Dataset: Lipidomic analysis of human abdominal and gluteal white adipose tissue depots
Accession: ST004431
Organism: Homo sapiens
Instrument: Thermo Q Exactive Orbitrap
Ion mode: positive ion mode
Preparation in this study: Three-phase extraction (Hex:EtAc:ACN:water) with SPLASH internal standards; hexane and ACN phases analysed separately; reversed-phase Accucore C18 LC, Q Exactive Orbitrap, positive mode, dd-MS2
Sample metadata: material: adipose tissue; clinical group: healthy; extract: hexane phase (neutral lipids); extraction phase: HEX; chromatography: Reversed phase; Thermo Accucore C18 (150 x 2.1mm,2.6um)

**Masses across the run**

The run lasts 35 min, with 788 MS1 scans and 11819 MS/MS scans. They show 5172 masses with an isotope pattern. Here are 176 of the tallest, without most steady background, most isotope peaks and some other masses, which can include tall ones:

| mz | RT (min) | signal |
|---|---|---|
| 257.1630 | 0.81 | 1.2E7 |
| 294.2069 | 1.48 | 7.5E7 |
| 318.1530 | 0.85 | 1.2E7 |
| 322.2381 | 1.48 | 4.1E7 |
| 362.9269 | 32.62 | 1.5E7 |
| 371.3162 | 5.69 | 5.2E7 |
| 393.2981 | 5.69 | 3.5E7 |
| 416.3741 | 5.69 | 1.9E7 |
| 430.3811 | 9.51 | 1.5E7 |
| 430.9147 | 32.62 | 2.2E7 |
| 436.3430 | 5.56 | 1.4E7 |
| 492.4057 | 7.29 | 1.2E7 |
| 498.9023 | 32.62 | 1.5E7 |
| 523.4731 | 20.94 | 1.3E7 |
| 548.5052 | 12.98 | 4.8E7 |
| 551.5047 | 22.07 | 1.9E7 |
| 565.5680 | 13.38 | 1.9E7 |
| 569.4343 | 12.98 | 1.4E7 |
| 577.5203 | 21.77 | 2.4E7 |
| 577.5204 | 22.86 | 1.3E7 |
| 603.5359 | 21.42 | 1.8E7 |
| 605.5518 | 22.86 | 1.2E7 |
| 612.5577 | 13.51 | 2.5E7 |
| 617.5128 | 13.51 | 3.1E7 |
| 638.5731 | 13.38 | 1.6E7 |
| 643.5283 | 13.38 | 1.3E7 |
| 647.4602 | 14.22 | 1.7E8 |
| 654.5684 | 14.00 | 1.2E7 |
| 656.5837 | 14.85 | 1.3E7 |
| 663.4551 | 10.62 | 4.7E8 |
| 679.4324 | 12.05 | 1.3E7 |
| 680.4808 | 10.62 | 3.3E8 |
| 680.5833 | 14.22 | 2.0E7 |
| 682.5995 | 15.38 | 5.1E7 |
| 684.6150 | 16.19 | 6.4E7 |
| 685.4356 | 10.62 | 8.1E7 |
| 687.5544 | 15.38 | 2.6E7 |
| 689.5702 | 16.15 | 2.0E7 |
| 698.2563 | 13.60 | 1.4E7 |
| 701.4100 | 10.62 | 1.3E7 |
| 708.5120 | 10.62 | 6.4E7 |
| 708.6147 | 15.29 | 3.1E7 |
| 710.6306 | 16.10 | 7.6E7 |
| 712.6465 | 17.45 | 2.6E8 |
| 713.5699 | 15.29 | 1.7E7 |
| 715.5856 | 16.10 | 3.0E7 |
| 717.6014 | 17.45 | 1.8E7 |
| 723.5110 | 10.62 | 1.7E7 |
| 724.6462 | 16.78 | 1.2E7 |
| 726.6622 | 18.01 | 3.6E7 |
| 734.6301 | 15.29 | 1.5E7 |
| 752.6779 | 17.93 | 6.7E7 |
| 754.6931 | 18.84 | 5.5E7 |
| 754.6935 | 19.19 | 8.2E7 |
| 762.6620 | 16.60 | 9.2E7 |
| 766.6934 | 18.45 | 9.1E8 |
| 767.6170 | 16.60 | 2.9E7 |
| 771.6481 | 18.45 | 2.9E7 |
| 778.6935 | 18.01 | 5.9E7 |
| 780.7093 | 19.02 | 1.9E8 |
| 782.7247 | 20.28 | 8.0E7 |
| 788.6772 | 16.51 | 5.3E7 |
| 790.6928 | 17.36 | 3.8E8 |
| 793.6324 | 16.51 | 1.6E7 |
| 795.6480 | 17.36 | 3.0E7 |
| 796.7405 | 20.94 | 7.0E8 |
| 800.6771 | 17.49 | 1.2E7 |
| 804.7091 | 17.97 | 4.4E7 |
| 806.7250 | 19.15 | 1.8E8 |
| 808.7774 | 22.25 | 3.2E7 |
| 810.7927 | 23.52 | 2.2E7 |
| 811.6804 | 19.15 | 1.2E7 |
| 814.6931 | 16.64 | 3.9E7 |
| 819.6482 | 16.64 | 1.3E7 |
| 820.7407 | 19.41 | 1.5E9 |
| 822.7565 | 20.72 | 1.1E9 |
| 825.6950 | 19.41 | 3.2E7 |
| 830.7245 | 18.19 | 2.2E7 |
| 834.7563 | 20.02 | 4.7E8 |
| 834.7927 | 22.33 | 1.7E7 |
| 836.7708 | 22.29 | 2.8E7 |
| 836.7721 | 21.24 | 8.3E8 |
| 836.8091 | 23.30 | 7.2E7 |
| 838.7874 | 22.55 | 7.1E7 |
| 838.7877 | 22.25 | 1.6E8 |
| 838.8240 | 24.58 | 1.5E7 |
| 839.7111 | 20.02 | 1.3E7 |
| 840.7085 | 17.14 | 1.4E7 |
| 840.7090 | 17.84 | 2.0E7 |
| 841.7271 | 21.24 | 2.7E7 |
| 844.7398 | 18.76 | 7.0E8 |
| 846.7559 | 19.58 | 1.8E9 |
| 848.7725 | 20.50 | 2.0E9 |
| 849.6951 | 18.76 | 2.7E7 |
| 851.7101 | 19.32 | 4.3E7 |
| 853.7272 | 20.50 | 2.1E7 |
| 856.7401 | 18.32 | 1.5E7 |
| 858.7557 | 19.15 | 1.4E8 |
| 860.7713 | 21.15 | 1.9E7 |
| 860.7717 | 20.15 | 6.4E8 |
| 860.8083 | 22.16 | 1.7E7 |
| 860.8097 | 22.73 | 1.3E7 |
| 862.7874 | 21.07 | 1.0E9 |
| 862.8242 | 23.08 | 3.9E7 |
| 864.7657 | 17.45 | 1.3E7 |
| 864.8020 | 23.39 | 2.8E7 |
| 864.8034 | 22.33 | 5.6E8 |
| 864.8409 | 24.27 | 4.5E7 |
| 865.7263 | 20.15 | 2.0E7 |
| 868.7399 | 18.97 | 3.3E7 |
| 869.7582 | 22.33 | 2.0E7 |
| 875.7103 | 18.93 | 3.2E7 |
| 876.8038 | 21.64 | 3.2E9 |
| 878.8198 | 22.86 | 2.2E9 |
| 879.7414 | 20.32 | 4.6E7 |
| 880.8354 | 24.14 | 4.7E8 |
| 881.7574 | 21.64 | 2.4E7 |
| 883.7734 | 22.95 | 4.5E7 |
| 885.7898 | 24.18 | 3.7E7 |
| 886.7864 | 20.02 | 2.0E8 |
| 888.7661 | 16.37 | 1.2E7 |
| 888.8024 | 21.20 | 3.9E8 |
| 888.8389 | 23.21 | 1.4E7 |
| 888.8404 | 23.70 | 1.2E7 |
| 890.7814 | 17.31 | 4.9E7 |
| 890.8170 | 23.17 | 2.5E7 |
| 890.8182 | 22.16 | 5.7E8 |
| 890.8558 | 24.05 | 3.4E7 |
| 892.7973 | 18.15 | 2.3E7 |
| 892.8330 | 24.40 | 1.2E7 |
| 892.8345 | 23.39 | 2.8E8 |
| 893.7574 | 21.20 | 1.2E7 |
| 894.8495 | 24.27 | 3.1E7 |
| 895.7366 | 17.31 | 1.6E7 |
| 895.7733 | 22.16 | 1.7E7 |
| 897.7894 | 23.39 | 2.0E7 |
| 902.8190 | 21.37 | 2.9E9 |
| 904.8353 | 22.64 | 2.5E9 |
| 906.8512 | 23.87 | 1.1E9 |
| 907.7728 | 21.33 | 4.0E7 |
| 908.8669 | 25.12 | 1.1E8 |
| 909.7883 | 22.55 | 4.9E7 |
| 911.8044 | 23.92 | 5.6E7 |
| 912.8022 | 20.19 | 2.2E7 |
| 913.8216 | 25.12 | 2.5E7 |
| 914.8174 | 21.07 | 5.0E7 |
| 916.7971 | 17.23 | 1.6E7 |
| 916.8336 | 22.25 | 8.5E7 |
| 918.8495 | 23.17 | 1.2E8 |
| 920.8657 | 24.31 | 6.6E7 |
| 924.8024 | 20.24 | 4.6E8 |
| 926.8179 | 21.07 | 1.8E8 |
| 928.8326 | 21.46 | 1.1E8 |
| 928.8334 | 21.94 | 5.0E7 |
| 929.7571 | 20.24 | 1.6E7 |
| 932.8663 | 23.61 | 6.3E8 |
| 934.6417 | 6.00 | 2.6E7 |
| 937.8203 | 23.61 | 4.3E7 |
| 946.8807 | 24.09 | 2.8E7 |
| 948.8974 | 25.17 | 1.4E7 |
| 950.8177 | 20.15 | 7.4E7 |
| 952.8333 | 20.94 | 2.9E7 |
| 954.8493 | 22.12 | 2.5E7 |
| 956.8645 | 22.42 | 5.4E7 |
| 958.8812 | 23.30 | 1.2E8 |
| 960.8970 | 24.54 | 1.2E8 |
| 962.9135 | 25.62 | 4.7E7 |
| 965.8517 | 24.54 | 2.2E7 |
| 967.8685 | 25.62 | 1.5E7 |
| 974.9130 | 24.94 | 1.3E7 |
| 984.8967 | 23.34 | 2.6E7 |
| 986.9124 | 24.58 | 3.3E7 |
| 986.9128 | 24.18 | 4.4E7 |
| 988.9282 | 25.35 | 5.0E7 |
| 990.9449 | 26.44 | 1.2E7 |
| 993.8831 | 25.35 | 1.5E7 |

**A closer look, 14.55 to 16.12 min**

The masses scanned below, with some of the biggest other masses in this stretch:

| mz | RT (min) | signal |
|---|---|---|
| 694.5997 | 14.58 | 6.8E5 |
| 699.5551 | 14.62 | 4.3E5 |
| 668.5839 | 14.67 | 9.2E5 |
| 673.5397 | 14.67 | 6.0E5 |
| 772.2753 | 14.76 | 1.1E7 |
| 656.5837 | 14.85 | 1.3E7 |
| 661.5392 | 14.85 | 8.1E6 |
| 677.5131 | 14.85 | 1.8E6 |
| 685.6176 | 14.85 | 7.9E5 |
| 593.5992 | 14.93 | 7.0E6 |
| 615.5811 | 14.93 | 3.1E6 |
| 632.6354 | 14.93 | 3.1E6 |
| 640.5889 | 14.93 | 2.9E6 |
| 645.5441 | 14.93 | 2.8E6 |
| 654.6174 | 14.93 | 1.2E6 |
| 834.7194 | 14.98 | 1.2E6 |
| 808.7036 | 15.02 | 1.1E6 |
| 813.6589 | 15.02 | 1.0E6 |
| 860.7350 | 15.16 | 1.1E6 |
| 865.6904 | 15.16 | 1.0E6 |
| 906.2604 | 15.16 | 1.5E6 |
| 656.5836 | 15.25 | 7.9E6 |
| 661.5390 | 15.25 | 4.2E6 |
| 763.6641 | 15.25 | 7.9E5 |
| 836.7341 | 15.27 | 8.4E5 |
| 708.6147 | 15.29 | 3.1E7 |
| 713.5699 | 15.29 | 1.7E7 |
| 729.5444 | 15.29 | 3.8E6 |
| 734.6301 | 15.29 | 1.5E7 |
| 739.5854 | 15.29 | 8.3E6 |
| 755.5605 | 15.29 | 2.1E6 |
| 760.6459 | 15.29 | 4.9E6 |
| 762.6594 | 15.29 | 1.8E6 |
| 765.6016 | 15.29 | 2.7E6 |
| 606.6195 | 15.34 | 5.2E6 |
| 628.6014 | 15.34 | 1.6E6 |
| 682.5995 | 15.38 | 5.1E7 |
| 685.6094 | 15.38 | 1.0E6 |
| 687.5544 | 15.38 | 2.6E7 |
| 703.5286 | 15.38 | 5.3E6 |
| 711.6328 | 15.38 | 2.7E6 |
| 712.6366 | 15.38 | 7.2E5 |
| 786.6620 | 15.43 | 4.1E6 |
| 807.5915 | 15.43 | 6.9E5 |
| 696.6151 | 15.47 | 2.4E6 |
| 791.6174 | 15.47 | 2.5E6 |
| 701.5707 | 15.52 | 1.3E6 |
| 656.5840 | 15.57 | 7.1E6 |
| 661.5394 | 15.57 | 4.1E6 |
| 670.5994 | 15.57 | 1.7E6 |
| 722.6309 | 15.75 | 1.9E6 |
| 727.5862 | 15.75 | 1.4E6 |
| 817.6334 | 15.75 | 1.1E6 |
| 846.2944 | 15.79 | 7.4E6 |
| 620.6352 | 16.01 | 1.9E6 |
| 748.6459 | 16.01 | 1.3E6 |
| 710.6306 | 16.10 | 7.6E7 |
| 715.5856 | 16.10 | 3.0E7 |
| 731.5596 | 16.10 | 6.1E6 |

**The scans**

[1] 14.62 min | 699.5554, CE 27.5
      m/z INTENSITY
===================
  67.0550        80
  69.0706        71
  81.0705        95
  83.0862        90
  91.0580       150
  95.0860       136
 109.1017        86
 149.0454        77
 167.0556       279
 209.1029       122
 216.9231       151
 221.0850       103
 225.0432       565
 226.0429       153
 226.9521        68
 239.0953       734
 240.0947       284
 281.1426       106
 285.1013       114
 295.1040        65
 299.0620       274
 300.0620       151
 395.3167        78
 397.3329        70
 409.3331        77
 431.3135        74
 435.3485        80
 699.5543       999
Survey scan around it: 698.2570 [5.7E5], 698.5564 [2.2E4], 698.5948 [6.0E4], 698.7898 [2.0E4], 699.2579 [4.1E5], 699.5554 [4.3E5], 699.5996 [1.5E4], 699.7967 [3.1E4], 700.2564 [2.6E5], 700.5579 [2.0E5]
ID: Ion formula probably C42H76NaO6+. Much of the strong signal is not assigned to this ion. The spectrum may be mixed.

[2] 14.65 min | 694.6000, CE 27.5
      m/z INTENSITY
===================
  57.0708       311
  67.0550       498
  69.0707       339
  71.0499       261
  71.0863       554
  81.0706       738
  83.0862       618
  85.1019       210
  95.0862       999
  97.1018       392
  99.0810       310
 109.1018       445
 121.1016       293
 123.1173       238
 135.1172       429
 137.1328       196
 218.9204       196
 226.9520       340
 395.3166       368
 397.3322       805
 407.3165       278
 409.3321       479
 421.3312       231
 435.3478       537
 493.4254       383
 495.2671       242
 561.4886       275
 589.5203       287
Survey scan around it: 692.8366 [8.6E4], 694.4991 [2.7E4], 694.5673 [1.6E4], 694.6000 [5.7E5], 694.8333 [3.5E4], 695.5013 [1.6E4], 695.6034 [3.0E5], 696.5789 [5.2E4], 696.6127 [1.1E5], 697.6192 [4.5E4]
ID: Level 3: TG 39:2 | C42H76O6 | [M+NH4]+.
Peak assignments:
m/z 589.5203 C38H69O4+ loss of C4H11NO2
m/z 561.4886 C36H65O4+ loss of C6H15NO2
m/z 435.3478 C27H47O4+
m/z 409.3321 C25H45O4+
m/z 407.3165 C25H43O4+
m/z 397.3322 C24H45O4+
m/z 395.3166 C24H43O4+
m/z 109.1018 C8H13+
m/z 99.0810 C6H11O+
m/z 97.1018 C7H13+
m/z 95.0862 C7H11+
m/z 85.1019 C6H13+
m/z 83.0862 C6H11+
m/z 81.0706 C6H9+
m/z 71.0863 C5H11+
m/z 71.0499 C4H7O+
m/z 69.0707 C5H9+
m/z 67.0550 C5H7+
m/z 57.0708 C4H9+

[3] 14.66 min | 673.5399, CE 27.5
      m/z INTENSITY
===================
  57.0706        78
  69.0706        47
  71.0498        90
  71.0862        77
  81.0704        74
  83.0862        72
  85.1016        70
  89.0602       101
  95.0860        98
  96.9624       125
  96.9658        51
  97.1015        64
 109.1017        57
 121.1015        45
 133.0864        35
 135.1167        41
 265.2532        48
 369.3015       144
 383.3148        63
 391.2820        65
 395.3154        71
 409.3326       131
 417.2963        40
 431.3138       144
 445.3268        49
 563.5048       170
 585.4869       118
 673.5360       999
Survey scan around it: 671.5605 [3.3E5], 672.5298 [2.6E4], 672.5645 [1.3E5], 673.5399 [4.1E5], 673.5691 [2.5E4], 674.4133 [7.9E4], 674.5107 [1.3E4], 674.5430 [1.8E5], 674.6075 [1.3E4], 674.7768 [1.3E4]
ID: Small ions: 133.0864 C6H13O3+, 109.1017 C8H13+, 97.1015 C7H13+, 95.0860 C7H11+, 89.0602 C4H9O2+, 85.1016 C6H13+, 83.0862 C6H11+, 81.0704 C6H9+, 71.0862 C5H11+, 71.0498 C4H7O+, 69.0706 C5H9+, 57.0706 C4H9+. Often a marker: 133.0864 (polyethylene glycol unit), 89.0602 (polyethylene glycol unit); isomers are possible.

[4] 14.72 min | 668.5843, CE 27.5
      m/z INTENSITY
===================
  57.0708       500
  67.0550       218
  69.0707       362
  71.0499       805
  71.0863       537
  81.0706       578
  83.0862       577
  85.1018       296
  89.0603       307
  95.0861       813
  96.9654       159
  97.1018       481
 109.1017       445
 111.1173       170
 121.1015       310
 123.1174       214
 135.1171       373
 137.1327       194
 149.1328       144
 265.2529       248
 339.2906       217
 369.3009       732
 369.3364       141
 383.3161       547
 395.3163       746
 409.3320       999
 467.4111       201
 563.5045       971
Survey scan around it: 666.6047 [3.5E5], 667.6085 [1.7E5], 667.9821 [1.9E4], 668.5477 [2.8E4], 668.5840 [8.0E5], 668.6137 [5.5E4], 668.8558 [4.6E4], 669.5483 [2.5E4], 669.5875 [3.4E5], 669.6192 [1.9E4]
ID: [M+NH4]+ of TG 37:1, C40H74O6 (rule-based lipid annotation).
Peak assignments:
m/z 563.5045 C36H67O4+ loss of C4H11NO2
m/z 467.4111 C29H55O4+
m/z 409.3320 C25H45O4+
m/z 395.3163 C24H43O4+
m/z 383.3161 C23H43O4+
m/z 369.3009 C22H41O4+
m/z 339.2906 C21H39O3+
m/z 265.2529 C18H33O+
m/z 111.1173 C8H15+
m/z 109.1017 C8H13+
m/z 97.1018 C7H13+
m/z 95.0861 C7H11+
m/z 85.1018 C6H13+
m/z 83.0862 C6H11+
m/z 81.0706 C6H9+
m/z 71.0863 C5H11+
m/z 71.0499 C4H7O+
m/z 69.0707 C5H9+
m/z 67.0550 C5H7+
m/z 57.0708 C4H9+

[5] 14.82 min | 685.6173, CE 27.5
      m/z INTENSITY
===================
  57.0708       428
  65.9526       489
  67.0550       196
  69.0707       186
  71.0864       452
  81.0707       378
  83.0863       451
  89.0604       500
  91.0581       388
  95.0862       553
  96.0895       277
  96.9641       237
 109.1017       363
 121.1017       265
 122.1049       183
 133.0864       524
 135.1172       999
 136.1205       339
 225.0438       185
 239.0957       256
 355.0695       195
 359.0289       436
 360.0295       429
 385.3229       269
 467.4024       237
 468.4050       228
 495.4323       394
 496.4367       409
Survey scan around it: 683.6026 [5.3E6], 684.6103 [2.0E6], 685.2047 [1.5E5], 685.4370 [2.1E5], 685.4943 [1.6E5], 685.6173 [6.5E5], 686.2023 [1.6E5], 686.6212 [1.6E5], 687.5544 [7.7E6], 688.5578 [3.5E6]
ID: Small ions: 133.0864 C6H13O3+, 109.1017 C8H13+, 95.0862 C7H11+, 89.0604 C4H9O2+, 83.0863 C6H11+, 81.0707 C6H9+, 71.0864 C5H11+, 69.0707 C5H9+, 67.0550 C5H7+. Often a marker: 133.0864 (polyethylene glycol unit), 89.0604 (polyethylene glycol unit); isomers are possible.

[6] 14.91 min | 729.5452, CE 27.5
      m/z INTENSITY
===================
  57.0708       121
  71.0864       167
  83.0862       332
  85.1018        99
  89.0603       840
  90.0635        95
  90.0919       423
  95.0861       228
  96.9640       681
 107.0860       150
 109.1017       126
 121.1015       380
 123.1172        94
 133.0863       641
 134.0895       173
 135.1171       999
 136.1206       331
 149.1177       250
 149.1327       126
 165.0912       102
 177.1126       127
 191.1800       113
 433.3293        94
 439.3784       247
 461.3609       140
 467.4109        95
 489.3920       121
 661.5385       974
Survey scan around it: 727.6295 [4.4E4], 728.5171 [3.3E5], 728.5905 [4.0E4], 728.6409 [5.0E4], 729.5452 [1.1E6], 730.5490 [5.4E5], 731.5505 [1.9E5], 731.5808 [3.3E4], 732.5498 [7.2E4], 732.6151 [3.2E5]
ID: Ion formula probably C43H78KO6+.
Peak assignments:
m/z 467.4109 C29H55O4+
m/z 191.1800 C14H23+
m/z 165.0912 C10H13O2+
m/z 109.1017 C8H13+
m/z 107.0860 C8H11+
m/z 95.0861 C7H11+
m/z 85.1018 C6H13+
m/z 83.0862 C6H11+
m/z 71.0864 C5H11+
m/z 57.0708 C4H9+

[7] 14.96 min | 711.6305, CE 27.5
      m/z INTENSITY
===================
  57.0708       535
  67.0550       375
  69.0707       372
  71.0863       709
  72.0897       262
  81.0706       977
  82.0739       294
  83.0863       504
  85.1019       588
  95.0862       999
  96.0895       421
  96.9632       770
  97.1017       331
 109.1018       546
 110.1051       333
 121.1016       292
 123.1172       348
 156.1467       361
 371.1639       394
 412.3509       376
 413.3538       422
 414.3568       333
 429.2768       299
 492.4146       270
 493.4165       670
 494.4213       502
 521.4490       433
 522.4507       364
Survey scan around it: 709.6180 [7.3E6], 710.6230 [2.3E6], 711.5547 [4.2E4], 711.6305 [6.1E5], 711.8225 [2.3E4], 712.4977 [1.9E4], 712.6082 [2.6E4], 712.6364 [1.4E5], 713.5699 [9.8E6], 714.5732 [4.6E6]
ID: Small ions: 109.1018 C8H13+, 97.1017 C7H13+, 95.0862 C7H11+, 85.1019 C6H13+, 83.0863 C6H11+, 81.0706 C6H9+, 71.0863 C5H11+, 69.0707 C5H9+, 67.0550 C5H7+.

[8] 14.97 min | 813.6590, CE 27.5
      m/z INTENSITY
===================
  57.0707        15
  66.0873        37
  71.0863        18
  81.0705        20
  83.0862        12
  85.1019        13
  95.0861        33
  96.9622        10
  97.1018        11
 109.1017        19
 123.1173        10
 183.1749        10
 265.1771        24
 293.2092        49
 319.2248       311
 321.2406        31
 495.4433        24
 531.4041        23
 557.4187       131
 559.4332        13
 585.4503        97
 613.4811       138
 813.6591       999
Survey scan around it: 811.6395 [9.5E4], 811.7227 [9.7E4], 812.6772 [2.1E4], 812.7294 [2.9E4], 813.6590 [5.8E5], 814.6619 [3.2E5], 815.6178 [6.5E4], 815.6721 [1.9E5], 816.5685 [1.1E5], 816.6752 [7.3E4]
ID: Ion formula probably C49H90NaO7+.
Peak assignments:
m/z 813.6591 C49H90NaO7+ precursor
m/z 613.4811 C37H66NaO5+
m/z 585.4503 C35H62NaO5+
m/z 557.4187 C33H58NaO5+
m/z 531.4041 C31H56NaO5+
m/z 495.4433 C31H59O4+
m/z 321.2406 C18H34NaO3+
m/z 319.2248 C18H32NaO3+
m/z 293.2092 C16H30NaO3+
m/z 109.1017 C8H13+
m/z 95.0861 C7H11+
m/z 85.1019 C6H13+
m/z 81.0705 C6H9+
m/z 71.0863 C5H11+
m/z 57.0707 C4H9+

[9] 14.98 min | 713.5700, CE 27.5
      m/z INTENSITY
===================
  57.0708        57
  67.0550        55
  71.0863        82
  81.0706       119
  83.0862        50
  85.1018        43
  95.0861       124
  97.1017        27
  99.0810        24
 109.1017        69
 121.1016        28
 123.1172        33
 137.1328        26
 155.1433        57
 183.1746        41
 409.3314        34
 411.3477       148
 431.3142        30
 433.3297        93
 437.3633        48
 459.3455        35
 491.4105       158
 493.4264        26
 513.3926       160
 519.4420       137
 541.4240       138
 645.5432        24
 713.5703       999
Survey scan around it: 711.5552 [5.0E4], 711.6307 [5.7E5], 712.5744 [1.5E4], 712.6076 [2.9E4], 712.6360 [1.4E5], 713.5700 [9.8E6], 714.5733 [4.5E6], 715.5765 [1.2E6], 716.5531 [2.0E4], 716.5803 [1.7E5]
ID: Comes out with scan 6, and together they fit one molecule, C43H78O6, as [M+K]+ there and [M+Na]+ here. That would make the ion C43H78NaO6+.
Peak assignments:
m/z 713.5703 C43H78NaO6+ precursor
m/z 541.4240 C33H58NaO4+ loss of C10H20O2
m/z 513.3926 C31H54NaO4+
m/z 459.3455 C27H48NaO4+
m/z 433.3297 C25H46NaO4+
m/z 431.3142 C25H44NaO4+
m/z 409.3314 C23H46NaO4+
m/z 183.1746 C12H23O+
m/z 155.1433 C10H19O+
m/z 109.1017 C8H13+
m/z 99.0810 C6H11O+
m/z 97.1017 C7H13+
m/z 95.0861 C7H11+
m/z 85.1018 C6H13+
m/z 83.0862 C6H11+
m/z 81.0706 C6H9+
m/z 71.0863 C5H11+
m/z 67.0550 C5H7+
m/z 57.0708 C4H9+

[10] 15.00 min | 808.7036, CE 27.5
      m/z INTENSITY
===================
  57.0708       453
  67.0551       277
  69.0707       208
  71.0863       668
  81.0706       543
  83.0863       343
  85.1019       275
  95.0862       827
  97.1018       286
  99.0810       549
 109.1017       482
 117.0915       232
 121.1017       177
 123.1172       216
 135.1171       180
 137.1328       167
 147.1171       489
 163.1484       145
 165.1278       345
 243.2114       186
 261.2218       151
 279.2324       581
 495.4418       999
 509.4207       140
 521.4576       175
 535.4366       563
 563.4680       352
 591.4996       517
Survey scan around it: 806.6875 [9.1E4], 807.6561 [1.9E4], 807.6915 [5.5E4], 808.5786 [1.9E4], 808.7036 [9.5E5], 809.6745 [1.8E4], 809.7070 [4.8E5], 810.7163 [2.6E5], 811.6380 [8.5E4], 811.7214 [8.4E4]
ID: Ion formula probably C49H94NO7+.
Peak assignments:
m/z 591.4996 C37H67O5+
m/z 563.4680 C35H63O5+
m/z 535.4366 C33H59O5+
m/z 521.4576 C33H61O4+
m/z 509.4207 C31H57O5+
m/z 495.4418 C31H59O4+
m/z 279.2324 C18H31O2+
m/z 261.2218 C18H29O+
m/z 243.2114 C18H27+
m/z 165.1278 C11H17O+
m/z 163.1484 C12H19+
m/z 147.1171 C11H15+
m/z 117.0915 C6H13O2+
m/z 109.1017 C8H13+
m/z 99.0810 C6H11O+
m/z 97.1018 C7H13+
m/z 95.0862 C7H11+
m/z 85.1019 C6H13+
m/z 83.0863 C6H11+
m/z 81.0706 C6H9+
m/z 71.0863 C5H11+
m/z 69.0707 C5H9+
m/z 67.0551 C5H7+
m/z 57.0708 C4H9+

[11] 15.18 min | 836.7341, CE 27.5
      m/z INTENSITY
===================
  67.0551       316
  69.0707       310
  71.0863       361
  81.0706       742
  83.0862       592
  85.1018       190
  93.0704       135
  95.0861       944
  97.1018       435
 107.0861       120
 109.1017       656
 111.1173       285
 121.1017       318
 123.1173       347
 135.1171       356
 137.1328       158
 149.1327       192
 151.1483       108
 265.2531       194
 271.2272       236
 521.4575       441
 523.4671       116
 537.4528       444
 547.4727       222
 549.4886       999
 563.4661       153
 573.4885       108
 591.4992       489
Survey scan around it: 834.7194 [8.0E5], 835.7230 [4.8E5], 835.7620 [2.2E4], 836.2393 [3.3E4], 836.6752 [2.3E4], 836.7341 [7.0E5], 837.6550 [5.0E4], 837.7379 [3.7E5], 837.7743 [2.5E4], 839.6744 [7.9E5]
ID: Ion formula probably C51H98NO7+.
Peak assignments:
m/z 591.4992 C37H67O5+
m/z 549.4886 C35H65O4+
m/z 537.4528 C33H61O5+
m/z 521.4575 C33H61O4+
m/z 271.2272 C16H31O3+
m/z 265.2531 C18H33O+
m/z 151.1483 C11H19+
m/z 111.1173 C8H15+
m/z 109.1017 C8H13+
m/z 107.0861 C8H11+
m/z 97.1018 C7H13+
m/z 95.0861 C7H11+
m/z 93.0704 C7H9+
m/z 85.1018 C6H13+
m/z 83.0862 C6H11+
m/z 81.0706 C6H9+
m/z 71.0863 C5H11+
m/z 69.0707 C5H9+
m/z 67.0551 C5H7+

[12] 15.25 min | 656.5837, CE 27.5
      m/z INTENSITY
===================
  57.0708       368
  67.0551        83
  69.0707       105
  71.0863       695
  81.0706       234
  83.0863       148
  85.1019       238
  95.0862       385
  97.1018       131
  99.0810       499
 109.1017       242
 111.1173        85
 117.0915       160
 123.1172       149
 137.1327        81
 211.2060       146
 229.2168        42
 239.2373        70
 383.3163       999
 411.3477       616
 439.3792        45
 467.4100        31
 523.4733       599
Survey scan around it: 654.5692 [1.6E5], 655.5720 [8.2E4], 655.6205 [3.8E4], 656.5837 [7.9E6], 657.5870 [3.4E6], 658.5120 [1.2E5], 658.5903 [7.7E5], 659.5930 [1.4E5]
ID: Lipid: TG 36:0 (C39H74O6, [M+NH4]+). Only the total of carbons and double bonds is known.
Peak assignments:
m/z 523.4733 C33H63O4+ loss of C6H15NO2
m/z 439.3792 C27H51O4+
m/z 411.3477 C25H47O4+
m/z 383.3163 C23H43O4+
m/z 239.2373 C16H31O+
m/z 229.2168 C14H29O2+
m/z 211.2060 C14H27O+
m/z 117.0915 C6H13O2+
m/z 111.1173 C8H15+
m/z 109.1017 C8H13+
m/z 99.0810 C6H11O+
m/z 97.1018 C7H13+
m/z 95.0862 C7H11+
m/z 85.1019 C6H13+
m/z 83.0863 C6H11+
m/z 81.0706 C6H9+
m/z 71.0863 C5H11+
m/z 69.0707 C5H9+
m/z 67.0551 C5H7+
m/z 57.0708 C4H9+

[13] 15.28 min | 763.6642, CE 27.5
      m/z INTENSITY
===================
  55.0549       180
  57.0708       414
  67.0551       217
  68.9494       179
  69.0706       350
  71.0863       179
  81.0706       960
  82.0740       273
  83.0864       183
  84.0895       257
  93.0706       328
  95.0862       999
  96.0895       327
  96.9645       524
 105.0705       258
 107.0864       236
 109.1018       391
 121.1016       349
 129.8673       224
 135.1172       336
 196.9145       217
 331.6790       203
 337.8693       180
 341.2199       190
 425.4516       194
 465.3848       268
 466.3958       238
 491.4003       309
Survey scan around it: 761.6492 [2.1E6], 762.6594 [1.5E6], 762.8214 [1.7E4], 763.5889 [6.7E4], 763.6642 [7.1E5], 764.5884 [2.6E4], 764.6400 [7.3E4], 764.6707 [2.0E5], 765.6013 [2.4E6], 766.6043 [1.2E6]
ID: Ion formula probably C47H88NO6+. The selected precursor is its M+1 isotope peak.

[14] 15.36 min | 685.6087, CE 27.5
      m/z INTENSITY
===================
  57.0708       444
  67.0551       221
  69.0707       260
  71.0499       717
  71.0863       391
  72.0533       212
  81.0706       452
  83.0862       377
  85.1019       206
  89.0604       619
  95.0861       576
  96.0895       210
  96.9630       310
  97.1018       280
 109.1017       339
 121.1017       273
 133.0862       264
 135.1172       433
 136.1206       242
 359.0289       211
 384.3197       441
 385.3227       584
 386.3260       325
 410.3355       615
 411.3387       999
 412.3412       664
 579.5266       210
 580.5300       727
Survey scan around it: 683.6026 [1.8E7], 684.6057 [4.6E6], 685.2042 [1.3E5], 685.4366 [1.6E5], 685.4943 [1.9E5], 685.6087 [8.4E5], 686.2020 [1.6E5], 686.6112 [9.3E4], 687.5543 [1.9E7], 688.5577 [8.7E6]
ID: Small ions: 133.0862 C6H13O3+, 109.1017 C8H13+, 97.1018 C7H13+, 95.0861 C7H11+, 89.0604 C4H9O2+, 85.1019 C6H13+, 83.0862 C6H11+, 81.0706 C6H9+, 71.0863 C5H11+, 71.0499 C4H7O+, 69.0707 C5H9+, 67.0551 C5H7+. Often a marker: 133.0862 (polyethylene glycol unit), 89.0604 (polyethylene glycol unit); isomers are possible.

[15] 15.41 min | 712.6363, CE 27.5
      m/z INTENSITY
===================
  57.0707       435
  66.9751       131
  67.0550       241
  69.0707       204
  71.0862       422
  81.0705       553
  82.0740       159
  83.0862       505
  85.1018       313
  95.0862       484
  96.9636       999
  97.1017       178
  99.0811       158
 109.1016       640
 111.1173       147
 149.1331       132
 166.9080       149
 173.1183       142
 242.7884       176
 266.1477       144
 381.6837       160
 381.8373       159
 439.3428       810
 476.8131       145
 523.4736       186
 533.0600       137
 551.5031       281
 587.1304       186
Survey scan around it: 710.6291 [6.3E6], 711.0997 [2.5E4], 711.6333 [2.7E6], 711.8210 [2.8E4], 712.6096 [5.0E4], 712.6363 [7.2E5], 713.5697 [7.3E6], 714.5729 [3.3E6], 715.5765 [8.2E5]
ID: Small ions: 173.1183 C9H17O3+, 111.1173 C8H15+, 109.1016 C8H13+, 99.0811 C6H11O+, 97.1017 C7H13+, 95.0862 C7H11+, 85.1018 C6H13+, 83.0862 C6H11+, 81.0705 C6H9+, 71.0862 C5H11+, 69.0707 C5H9+, 67.0550 C5H7+, 57.0707 C4H9+.

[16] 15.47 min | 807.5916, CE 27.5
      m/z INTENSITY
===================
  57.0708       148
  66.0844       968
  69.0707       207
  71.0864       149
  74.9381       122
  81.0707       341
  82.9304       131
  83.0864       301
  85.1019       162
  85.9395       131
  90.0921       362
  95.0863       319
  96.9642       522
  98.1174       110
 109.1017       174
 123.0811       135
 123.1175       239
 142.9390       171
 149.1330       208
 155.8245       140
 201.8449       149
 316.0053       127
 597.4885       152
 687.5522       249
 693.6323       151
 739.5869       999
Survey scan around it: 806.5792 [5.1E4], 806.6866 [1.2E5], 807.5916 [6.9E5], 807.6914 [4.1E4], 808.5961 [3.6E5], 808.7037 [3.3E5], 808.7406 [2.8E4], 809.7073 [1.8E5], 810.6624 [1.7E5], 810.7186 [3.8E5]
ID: Ion formula C49H84KO6+; adduct and structure open. This ion alone may not settle the call.

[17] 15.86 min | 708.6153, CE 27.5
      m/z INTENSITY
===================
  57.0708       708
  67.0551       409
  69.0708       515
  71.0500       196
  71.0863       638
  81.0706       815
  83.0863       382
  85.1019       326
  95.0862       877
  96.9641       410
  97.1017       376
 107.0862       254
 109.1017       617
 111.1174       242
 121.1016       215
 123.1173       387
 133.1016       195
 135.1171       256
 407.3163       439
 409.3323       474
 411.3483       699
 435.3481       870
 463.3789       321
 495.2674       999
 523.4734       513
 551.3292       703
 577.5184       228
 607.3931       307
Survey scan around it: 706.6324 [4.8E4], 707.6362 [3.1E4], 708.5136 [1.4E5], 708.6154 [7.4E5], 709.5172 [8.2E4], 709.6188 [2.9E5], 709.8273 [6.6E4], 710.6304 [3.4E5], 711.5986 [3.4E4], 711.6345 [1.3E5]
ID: This mass peaks at the same time as that of scan 6, and the two masses fit one molecule, C43H78O6, as [M+K]+ there and [M+NH4]+ here. Level 3: TG 40:2 | C43H78O6 | [M+NH4]+.
Peak assignments:
m/z 523.4734 C33H63O4+ loss of C10H19NO2
m/z 463.3789 C29H51O4+
m/z 435.3481 C27H47O4+
m/z 411.3483 C25H47O4+
m/z 409.3323 C25H45O4+
m/z 407.3163 C25H43O4+
m/z 133.1016 C10H13+
m/z 111.1174 C8H15+
m/z 109.1017 C8H13+
m/z 107.0862 C8H11+
m/z 97.1017 C7H13+
m/z 95.0862 C7H11+
m/z 85.1019 C6H13+
m/z 83.0863 C6H11+
m/z 81.0706 C6H9+
m/z 71.0863 C5H11+
m/z 71.0500 C4H7O+
m/z 69.0708 C5H9+
m/z 67.0551 C5H7+
m/z 57.0708 C4H9+

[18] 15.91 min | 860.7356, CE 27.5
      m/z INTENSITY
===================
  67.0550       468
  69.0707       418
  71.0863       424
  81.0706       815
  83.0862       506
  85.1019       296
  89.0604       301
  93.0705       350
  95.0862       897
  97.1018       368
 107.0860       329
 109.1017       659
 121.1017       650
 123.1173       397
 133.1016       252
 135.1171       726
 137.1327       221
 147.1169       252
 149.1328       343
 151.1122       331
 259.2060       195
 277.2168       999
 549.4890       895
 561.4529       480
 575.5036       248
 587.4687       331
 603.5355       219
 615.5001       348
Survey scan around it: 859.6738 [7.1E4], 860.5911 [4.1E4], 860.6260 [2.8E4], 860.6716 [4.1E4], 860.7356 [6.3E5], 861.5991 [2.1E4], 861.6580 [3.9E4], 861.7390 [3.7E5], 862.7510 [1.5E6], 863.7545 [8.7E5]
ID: Ion formula probably C53H98NO7+.
Peak assignments:
m/z 615.5001 C39H67O5+
m/z 603.5355 C39H71O4+
m/z 587.4687 C37H63O5+
m/z 561.4529 C35H61O5+
m/z 549.4890 C35H65O4+
m/z 277.2168 C18H29O2+
m/z 259.2060 C18H27O+
m/z 151.1122 C10H15O+
m/z 147.1169 C11H15+
m/z 133.1016 C10H13+
m/z 109.1017 C8H13+
m/z 107.0860 C8H11+
m/z 97.1018 C7H13+
m/z 95.0862 C7H11+
m/z 93.0705 C7H9+
m/z 85.1019 C6H13+
m/z 83.0862 C6H11+
m/z 81.0706 C6H9+
m/z 71.0863 C5H11+
m/z 69.0707 C5H9+
m/z 67.0550 C5H7+

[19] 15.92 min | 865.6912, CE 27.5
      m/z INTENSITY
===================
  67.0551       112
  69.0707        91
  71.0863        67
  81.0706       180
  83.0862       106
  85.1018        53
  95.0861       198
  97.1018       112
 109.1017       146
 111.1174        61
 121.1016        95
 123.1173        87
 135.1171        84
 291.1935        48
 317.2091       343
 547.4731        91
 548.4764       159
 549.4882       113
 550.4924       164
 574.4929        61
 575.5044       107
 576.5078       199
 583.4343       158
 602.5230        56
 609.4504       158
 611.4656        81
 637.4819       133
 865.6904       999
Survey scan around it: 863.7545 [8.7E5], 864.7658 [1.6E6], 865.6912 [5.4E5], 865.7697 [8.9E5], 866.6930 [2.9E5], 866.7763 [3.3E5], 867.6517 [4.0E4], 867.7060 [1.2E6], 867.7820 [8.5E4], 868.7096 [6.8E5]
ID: Ion formula probably C53H94NaO7+. The spectrum may be mixed.
Peak assignments:
m/z 865.6904 C53H94NaO7+ precursor
m/z 637.4819 C39H66NaO5+
m/z 611.4656 C37H64NaO5+
m/z 609.4504 C37H62NaO5+
m/z 583.4343 C35H60NaO5+
m/z 549.4882 C33H66NaO4+
m/z 317.2091 C18H30NaO3+
m/z 291.1935 C16H28NaO3+
m/z 111.1174 C8H15+
m/z 109.1017 C8H13+
m/z 97.1018 C7H13+
m/z 95.0861 C7H11+
m/z 85.1018 C6H13+
m/z 83.0862 C6H11+
m/z 81.0706 C6H9+
m/z 71.0863 C5H11+
m/z 69.0707 C5H9+
m/z 67.0551 C5H7+

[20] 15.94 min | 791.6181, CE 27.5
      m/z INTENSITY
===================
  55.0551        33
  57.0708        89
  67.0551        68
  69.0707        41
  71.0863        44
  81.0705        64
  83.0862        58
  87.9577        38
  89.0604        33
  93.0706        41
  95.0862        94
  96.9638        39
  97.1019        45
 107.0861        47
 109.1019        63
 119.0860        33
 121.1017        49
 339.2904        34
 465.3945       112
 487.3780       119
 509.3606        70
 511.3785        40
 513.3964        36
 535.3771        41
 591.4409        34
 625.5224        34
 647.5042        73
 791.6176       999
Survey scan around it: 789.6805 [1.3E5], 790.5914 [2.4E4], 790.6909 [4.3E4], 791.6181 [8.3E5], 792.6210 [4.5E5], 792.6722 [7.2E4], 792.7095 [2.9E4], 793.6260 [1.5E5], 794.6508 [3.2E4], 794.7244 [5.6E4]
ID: This mass peaks at the same time as that of scan 16, and the two masses fit one molecule, C49H84O6, as [M+K]+ there and [M+Na]+ here. The ion is then C49H84NaO6+.
Peak assignments:
m/z 791.6176 C49H84NaO6+ precursor
m/z 647.5042 C41H68NaO4+ loss of C8H16O2
m/z 625.5224 C41H69O4+ loss of C8H15NaO2
m/z 591.4409 C37H60NaO4+
m/z 535.3771 C33H52NaO4+
m/z 513.3964 C33H53O4+
m/z 511.3785 C31H52NaO4+
m/z 487.3780 C29H52NaO4+
m/z 339.2904 C21H39O3+
m/z 119.0860 C9H11+
m/z 109.1019 C8H13+
m/z 107.0861 C8H11+
m/z 97.1019 C7H13+
m/z 95.0862 C7H11+
m/z 93.0706 C7H9+
m/z 83.0862 C6H11+
m/z 81.0705 C6H9+
m/z 71.0863 C5H11+
m/z 69.0707 C5H9+
m/z 67.0551 C5H7+
m/z 57.0708 C4H9+
m/z 55.0551 C4H7+

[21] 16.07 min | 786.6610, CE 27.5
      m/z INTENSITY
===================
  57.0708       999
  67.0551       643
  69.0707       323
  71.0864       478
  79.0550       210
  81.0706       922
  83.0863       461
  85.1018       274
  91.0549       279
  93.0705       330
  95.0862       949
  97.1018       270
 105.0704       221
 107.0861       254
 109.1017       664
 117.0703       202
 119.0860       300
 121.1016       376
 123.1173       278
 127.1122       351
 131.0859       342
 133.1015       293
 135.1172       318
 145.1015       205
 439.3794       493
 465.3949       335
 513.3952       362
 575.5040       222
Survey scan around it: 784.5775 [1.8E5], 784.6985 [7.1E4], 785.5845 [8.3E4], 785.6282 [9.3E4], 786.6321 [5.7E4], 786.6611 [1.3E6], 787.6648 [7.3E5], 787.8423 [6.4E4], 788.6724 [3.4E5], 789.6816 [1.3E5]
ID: This mass peaks at the same time as that of scan 16, and together they fit one molecule, C49H84O6, as [M+K]+ there and [M+NH4]+ here. So this ion is probably C49H88NO6+.
Peak assignments:
m/z 513.3952 C33H53O4+
m/z 465.3949 C29H53O4+
m/z 439.3794 C27H51O4+
m/z 145.1015 C11H13+
m/z 133.1015 C10H13+
m/z 131.0859 C10H11+
m/z 127.1122 C8H15O+
m/z 119.0860 C9H11+
m/z 117.0703 C9H9+
m/z 109.1017 C8H13+
m/z 107.0861 C8H11+
m/z 105.0704 C8H9+
m/z 97.1018 C7H13+
m/z 95.0862 C7H11+
m/z 93.0705 C7H9+
m/z 91.0549 C7H7+
m/z 85.1018 C6H13+
m/z 83.0863 C6H11+
m/z 81.0706 C6H9+
m/z 79.0550 C6H7+
m/z 71.0864 C5H11+
m/z 69.0707 C5H9+
m/z 67.0551 C5H7+
m/z 57.0708 C4H9+

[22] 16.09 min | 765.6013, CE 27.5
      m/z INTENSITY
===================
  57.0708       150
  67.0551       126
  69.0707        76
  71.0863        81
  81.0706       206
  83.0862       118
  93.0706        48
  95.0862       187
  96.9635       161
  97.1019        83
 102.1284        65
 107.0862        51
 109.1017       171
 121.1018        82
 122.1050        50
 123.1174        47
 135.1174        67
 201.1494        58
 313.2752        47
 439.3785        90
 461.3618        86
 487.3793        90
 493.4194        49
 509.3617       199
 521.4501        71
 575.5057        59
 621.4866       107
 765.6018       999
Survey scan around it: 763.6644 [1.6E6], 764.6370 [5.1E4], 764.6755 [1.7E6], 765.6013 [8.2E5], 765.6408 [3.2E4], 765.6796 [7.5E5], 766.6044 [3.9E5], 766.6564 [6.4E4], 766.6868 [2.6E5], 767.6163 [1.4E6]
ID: Ion formula probably C47H82NaO6+.
Peak assignments:
m/z 765.6018 C47H82NaO6+ precursor
m/z 621.4866 C39H66NaO4+ loss of C8H16O2
m/z 509.3617 C31H50NaO4+
m/z 461.3618 C27H50NaO4+
m/z 439.3785 C25H52NaO4+
m/z 313.2752 C19H37O3+
m/z 201.1494 C11H21O3+
m/z 109.1017 C8H13+
m/z 107.0862 C8H11+
m/z 97.1019 C7H13+
m/z 95.0862 C7H11+
m/z 93.0706 C7H9+
m/z 83.0862 C6H11+
m/z 81.0706 C6H9+
m/z 71.0863 C5H11+
m/z 69.0707 C5H9+
m/z 67.0551 C5H7+
m/z 57.0708 C4H9+

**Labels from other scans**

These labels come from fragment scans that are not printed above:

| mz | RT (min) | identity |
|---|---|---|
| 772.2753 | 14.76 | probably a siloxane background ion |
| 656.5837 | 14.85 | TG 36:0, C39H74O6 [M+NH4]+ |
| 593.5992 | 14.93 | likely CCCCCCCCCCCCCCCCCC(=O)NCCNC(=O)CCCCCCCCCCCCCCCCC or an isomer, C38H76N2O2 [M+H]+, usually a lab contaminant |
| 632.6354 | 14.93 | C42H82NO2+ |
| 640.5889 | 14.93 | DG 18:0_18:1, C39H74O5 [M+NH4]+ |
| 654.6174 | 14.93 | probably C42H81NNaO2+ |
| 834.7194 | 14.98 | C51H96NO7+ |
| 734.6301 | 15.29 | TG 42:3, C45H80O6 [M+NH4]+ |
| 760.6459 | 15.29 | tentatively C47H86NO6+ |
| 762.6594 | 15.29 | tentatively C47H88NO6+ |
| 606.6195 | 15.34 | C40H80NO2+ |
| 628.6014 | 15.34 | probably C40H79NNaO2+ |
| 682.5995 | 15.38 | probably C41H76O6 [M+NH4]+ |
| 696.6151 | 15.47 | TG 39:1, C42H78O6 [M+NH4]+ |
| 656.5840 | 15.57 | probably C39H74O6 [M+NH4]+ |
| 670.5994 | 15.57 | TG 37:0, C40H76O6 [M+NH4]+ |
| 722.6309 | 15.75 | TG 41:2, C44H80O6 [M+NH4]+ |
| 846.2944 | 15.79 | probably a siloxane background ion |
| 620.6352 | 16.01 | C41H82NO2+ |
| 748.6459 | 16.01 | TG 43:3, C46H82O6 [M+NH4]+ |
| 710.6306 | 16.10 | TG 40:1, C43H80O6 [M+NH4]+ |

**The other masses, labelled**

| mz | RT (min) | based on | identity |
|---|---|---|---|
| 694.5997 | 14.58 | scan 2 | TG 39:2, C42H76O6 [M+NH4]+ |
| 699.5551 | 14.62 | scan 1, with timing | probably [M+Na]+ of the molecule that gives 694.5997 (TG 39:2) |
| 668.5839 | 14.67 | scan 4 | TG 37:1, C40H74O6 [M+NH4]+ |
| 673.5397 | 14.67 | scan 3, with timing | probably [M+Na]+ of the molecule that gives 668.5839 (TG 37:1) |
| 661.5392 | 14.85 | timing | probably [M+Na]+ of the molecule that gives 656.5837 (TG 36:0) |
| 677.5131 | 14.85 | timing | probably [M+K]+ of the molecule that gives 656.5837 (TG 36:0) |
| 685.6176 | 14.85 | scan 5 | not assigned |
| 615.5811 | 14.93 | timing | probably [M+Na]+ of the molecule that gives 593.5992 (C38H76N2O2), usually a lab contaminant |
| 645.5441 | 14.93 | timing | probably [M+Na]+ of the molecule that gives 640.5889 (DG 18:0_18:1) |
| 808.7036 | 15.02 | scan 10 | tentatively C49H94NO7+ |
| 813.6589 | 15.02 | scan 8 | tentatively C49H90NaO7+ |
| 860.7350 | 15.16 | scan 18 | tentatively C53H98NO7+ |
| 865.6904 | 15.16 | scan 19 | tentatively C53H94NaO7+ (the spectrum may be mixed) |
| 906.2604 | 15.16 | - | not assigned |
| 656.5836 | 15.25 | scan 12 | TG 36:0, C39H74O6 [M+NH4]+ |
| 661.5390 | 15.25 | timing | probably [M+Na]+ of the molecule that gives 656.5836 (TG 36:0) |
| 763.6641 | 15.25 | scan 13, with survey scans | probably an isotope peak of 762.6594 |
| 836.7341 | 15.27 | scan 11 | tentatively C51H98NO7+ |
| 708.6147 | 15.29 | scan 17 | TG 40:2, C43H78O6 [M+NH4]+ |
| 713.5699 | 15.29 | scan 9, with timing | probably [M+Na]+ of the molecule that gives 708.6147 (TG 40:2) |
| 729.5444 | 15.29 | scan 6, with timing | probably [M+K]+ of the molecule that gives 708.6147 (TG 40:2) |
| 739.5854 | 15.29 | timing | probably [M+Na]+ of the molecule that gives 734.6301 (TG 42:3) |
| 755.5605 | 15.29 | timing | probably [M+K]+ of the molecule that gives 734.6301 (TG 42:3) |
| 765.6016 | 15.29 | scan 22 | tentatively C47H82NaO6+ |
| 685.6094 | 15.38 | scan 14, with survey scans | probably an isotope peak of 682.5995 |
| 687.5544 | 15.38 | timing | probably [M+Na]+ of the molecule that gives 682.5995 (C41H76O6) |
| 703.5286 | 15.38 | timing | probably [M+K]+ of the molecule that gives 682.5995 (C41H76O6) |
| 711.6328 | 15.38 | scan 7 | not assigned |
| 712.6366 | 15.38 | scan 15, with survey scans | probably an isotope peak of 711.6328 |
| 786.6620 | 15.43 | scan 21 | probably C49H84O6 [M+NH4]+ |
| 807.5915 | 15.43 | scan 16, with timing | probably [M+K]+ of the molecule that gives 786.6620 (C49H84O6) |
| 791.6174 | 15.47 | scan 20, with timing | probably [M+Na]+ of the molecule that gives 786.6620 (C49H84O6) |
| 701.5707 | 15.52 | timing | probably [M+Na]+ of the molecule that gives 696.6151 (TG 39:1) |
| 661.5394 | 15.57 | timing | probably [M+Na]+ of the molecule that gives 656.5840 (C39H74O6) |
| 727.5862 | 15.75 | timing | probably [M+Na]+ of the molecule that gives 722.6309 (TG 41:2) |
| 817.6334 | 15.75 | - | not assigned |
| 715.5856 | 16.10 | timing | probably [M+Na]+ of the molecule that gives 710.6306 (TG 40:1) |
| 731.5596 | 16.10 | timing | probably [M+K]+ of the molecule that gives 710.6306 (TG 40:1) |

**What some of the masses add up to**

- At 14.58 min, 2 masses probably come from one molecule, TG 39:2 (C42H76O6): 694.5997 [M+NH4]+ and 699.5551 [M+Na]+.
- At 14.67 min, 2 masses probably come from one molecule, TG 37:1 (C40H74O6): 668.5839 [M+NH4]+ and 673.5397 [M+Na]+.
- At 14.85 min, 3 masses probably come from one molecule, TG 36:0 (C39H74O6): 656.5837 [M+NH4]+, 661.5392 [M+Na]+ and 677.5131 [M+K]+.
- At 14.93 min, 2 masses probably come from one molecule, likely CCCCCCCCCCCCCCCCCC(=O)NCCNC(=O)CCCCCCCCCCCCCCCCC or an isomer (C38H76N2O2), usually a lab contaminant: 593.5992 [M+H]+ and 615.5811 [M+Na]+.
- At 14.93 min, 2 masses probably come from one molecule, DG 18:0_18:1 (C39H74O5): 640.5889 [M+NH4]+ and 645.5441 [M+Na]+.
- At 15.25 min, 2 masses probably come from one molecule, TG 36:0 (C39H74O6): 656.5836 [M+NH4]+ and 661.5390 [M+Na]+.
- At 15.29 min, 3 masses probably come from one molecule, TG 40:2 (C43H78O6): 708.6147 [M+NH4]+, 713.5699 [M+Na]+ and 729.5444 [M+K]+.
- At 15.29 min, 3 masses probably come from one molecule, TG 42:3 (C45H80O6): 734.6301 [M+NH4]+, 739.5854 [M+Na]+ and 755.5605 [M+K]+.
- At 15.38 min, 3 masses probably come from one molecule, C41H76O6: 682.5995 [M+NH4]+, 687.5544 [M+Na]+ and 703.5286 [M+K]+.
- At 15.43 min, 3 masses probably come from one molecule, C49H84O6: 786.6620 [M+NH4]+, 791.6174 [M+Na]+ and 807.5915 [M+K]+.
- At 15.47 min, 2 masses probably come from one molecule, TG 39:1 (C42H78O6): 696.6151 [M+NH4]+ and 701.5707 [M+Na]+.
- At 15.57 min, 2 masses probably come from one molecule, C39H74O6: 656.5840 [M+NH4]+ and 661.5394 [M+Na]+.
- At 15.75 min, 2 masses probably come from one molecule, TG 41:2 (C44H80O6): 722.6309 [M+NH4]+ and 727.5862 [M+Na]+.
- At 16.10 min, 3 masses probably come from one molecule, TG 40:1 (C43H80O6): 710.6306 [M+NH4]+, 715.5856 [M+Na]+ and 731.5596 [M+K]+.